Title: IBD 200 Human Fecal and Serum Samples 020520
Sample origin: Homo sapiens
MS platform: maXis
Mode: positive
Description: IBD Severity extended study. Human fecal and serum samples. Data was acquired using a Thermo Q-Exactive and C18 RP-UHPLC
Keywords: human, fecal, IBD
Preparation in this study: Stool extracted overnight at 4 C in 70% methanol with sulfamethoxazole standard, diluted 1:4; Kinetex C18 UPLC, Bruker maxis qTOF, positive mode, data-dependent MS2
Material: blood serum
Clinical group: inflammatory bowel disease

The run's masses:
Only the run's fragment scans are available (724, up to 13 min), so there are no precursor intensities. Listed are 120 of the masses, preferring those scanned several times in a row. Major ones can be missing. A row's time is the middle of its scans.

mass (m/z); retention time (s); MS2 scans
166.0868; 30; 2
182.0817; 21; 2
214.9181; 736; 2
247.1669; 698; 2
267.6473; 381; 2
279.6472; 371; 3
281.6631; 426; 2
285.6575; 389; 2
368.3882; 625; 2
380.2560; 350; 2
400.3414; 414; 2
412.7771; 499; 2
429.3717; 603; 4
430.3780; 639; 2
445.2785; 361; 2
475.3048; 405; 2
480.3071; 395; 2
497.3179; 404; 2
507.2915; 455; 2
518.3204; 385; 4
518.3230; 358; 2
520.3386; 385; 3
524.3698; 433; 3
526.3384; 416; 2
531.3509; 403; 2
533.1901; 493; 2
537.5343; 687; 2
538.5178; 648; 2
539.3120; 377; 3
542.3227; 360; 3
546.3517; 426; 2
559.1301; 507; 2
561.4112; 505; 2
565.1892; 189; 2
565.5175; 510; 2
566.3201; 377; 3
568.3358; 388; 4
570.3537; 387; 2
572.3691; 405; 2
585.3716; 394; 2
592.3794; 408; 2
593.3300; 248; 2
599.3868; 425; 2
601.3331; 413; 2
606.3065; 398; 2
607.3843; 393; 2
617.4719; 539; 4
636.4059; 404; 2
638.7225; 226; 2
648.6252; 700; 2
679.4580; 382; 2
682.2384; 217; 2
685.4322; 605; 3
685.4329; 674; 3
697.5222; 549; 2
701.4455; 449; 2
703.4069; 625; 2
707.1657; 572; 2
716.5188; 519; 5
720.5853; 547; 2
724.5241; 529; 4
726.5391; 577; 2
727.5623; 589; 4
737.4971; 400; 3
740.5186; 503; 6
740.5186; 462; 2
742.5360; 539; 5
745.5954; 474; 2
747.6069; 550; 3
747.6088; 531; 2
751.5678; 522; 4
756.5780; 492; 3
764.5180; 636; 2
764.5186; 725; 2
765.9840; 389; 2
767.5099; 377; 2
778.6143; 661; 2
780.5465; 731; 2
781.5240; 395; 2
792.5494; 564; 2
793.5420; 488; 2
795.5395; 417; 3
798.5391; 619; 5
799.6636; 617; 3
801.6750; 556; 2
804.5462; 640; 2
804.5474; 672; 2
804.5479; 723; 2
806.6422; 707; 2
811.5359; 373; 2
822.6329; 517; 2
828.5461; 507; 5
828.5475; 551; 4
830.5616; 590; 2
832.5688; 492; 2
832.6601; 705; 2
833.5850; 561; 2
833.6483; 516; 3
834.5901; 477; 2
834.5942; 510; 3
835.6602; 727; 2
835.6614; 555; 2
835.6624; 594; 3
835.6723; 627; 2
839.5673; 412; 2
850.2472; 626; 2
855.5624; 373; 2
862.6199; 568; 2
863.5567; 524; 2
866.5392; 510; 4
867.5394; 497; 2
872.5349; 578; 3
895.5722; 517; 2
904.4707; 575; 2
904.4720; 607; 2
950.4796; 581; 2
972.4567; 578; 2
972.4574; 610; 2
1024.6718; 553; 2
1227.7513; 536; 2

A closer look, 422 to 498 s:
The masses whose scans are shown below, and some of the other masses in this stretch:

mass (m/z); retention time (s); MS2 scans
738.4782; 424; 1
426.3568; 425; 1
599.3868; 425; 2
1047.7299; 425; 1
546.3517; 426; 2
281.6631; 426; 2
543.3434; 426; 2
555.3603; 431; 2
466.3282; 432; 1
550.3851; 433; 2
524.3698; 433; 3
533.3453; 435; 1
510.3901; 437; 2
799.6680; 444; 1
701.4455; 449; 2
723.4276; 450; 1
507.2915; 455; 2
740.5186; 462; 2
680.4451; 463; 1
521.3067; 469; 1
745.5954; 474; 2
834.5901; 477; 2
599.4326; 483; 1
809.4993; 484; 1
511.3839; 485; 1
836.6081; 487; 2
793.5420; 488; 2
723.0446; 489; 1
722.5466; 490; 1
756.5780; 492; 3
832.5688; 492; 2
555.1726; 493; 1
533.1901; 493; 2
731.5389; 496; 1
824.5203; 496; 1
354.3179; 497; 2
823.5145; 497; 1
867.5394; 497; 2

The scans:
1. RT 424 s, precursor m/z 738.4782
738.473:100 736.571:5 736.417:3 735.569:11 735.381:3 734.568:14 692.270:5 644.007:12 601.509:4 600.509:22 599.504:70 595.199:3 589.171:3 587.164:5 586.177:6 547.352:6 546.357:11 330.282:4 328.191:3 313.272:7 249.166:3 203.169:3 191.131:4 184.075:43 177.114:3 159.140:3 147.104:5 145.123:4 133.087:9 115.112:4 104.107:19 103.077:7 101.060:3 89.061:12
By mass alone: 147.104 C7H15O3+, 104.107 C5H14NO+, 103.077 C5H11O2+, 89.061 C4H9O2+.

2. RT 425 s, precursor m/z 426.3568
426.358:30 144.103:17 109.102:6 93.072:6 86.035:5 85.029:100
[M+H]+ of CAR 18:1, C25H47NO4 (rule-based lipid annotation).
Peaks:
85.029 C4H5O2+
93.072 C7H9+
109.102 C8H13+
144.103 C7H14NO2+
426.358 C25H48NO4+ (precursor)

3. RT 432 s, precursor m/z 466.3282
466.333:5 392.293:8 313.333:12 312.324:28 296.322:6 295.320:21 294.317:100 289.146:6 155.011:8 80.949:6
LPE O-18:1, C23H48NO6P, [M+H]+ (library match). (ether lysophosphatidylethanolamine).
Peaks:
155.011 C3H8O5P+
294.317 C20H40N+
466.333 C23H49NO6P+ (precursor)

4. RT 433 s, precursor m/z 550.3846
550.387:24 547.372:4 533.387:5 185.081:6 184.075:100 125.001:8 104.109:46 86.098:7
Lipid: LPC 20:1 (C28H56NO7P, [M+H]+).
Peaks:
86.098 C5H12N+
104.109 C5H14NO+
125.001 C2H6O4P+
550.387 C28H57NO7P+ (precursor)

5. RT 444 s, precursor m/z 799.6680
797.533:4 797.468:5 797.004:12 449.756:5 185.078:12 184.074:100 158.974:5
[M+H]+ of SM 41:2;O2, C46H91N2O6P (rule-based lipid annotation).

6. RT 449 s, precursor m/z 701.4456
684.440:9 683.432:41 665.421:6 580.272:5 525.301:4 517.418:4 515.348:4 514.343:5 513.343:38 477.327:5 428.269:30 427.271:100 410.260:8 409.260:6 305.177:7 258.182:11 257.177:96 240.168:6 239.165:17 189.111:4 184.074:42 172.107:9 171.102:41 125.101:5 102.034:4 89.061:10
Candidate ion formulas, none certain: C36H62N4NaO8+ 0.11. By mass alone: 89.061 C4H9O2+.

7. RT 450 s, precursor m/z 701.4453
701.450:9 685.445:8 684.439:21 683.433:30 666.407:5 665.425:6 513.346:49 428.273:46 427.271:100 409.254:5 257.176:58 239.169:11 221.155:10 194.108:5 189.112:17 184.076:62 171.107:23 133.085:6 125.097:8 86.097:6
Candidate ion formulas, none certain: C36H62N4NaO8+ 0.14. By mass alone: 86.097 C5H12N+.

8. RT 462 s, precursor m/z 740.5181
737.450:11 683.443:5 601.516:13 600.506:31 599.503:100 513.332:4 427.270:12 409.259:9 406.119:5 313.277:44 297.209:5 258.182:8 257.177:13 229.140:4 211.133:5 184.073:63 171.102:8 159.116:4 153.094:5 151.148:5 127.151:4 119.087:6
The ion is C41H75NO8P+. Estimated probability 1.00. Likely class: Glycerophospholipids.
Peaks:
119.087 C9H11+
257.177 C14H25O4+
297.209 C17H29O4+
313.277 C19H37O3+

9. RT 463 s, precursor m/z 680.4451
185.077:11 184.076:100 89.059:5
Best ion formula, uncertain: C34H67NO10P+. Estimated probability 0.57.

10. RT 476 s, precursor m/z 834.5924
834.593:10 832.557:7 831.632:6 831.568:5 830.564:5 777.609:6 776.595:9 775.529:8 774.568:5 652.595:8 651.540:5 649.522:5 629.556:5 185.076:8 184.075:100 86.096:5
A weak lead: PC 40:7, C48H82NO8P, [M+H]+. The selected precursor is its M+2 isotope peak. Estimated probability 0.55.

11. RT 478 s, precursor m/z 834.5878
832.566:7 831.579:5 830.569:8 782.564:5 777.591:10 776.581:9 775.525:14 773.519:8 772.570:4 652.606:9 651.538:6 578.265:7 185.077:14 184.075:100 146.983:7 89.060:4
Best ion formula, uncertain: C48H83NO8P+. The selected precursor is its M+2 isotope peak. Estimated probability 0.51.

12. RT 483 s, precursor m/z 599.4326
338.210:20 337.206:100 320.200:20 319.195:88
Candidate ion formulas, none certain: C37H59O6+ 0.08.

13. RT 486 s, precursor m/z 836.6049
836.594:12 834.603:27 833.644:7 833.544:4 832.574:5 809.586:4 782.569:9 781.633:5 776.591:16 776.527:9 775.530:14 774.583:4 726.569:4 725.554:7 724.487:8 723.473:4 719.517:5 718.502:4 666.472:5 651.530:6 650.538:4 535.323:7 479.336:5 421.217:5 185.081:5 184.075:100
A weak lead: PC 36:1;O3, C44H86NO11P, [M+H]+. This scan alone may not settle the call. Estimated probability 0.51.
Peaks:
421.217 C23H34O5P+
666.472 C34H69NO9P+
724.487 C36H71NO11P+
725.554 C42H78O7P+
726.569 C38H81NO9P+
776.591 C42H83NO9P+

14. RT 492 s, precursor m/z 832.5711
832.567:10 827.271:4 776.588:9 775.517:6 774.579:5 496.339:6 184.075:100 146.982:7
C44H83NO11P+; most likely C44H82NO11P as [M+H]+. No structure assigned. Estimated probability 0.73.
Candidates for C44H82NO11P [M+H]+, with the chance of each:
p-isopgf2-pc, CCCCCCCCCCCCCCCC(=O)OCC(COP(=O)([O-])OCC[N+](C)(C)C)OC(=O)CCCC=CCC1C(O)CC(O)C1C=CC(O)CCCCC, p=29%
CCCCCCCCCCCCCCCCOCC(COP(=O)([O-])OCC[N+](C)(C)C)OC(=O)CCCC=CCC1C2CC(OO2)C1C=CC(CCCCC)OO, p=4%
CCC=CCC(O)C=CC1OC(O)CC(O)C1CC=CCCCC(=O)OC(COCCCCCCCCCCCCCCCC)COP(=O)([O-])OCC[N+](C)(C)C, p=4%
other, p=63%
Peaks:
775.517 C41H76O11P+
776.588 C42H83NO9P+

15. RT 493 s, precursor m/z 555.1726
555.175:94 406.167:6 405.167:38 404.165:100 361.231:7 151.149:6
Candidate ion formulas, none certain: C26H32KN2O9+ 0.16. By mass alone: 151.149 C11H19+.

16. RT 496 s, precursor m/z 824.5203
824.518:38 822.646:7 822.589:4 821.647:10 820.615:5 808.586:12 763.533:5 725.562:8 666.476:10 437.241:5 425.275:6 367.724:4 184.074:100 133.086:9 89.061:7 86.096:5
[M+H]+ of PC 40:11, C48H74NO8P (rule-based lipid annotation).
Peaks:
86.096 C5H12N+

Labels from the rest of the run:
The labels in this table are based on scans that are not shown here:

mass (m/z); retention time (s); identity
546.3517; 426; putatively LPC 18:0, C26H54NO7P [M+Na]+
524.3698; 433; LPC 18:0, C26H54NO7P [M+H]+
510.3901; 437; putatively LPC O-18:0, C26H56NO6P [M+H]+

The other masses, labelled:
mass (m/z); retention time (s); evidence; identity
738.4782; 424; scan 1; unknown
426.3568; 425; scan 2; CAR 18:1, C25H47NO4 [M+H]+
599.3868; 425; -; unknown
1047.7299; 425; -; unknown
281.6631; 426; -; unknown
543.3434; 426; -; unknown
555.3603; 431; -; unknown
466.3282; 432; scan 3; putatively LPE O-18:1, C23H48NO6P [M+H]+
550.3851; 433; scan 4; LPC 20:1, C28H56NO7P [M+H]+
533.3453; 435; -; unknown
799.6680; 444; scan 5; SM 41:2;O2, C46H91N2O6P [M+H]+
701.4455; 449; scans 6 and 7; unknown
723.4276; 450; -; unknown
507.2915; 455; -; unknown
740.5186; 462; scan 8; C41H75NO8P+
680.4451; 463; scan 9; tentatively C34H67NO10P+
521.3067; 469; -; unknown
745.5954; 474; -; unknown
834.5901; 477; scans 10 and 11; perhaps an isotope peak of C48H83NO8P+
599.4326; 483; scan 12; unknown
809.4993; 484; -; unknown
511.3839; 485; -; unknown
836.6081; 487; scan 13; tentatively PC 36:1;O3, C44H86NO11P [M+H]+
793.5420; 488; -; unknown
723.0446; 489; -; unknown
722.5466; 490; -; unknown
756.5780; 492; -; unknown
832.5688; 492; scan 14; probably C44H82NO11P [M+H]+
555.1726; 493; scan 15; unknown
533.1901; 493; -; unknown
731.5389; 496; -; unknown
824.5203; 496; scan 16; PC 40:11, C48H74NO8P [M+H]+
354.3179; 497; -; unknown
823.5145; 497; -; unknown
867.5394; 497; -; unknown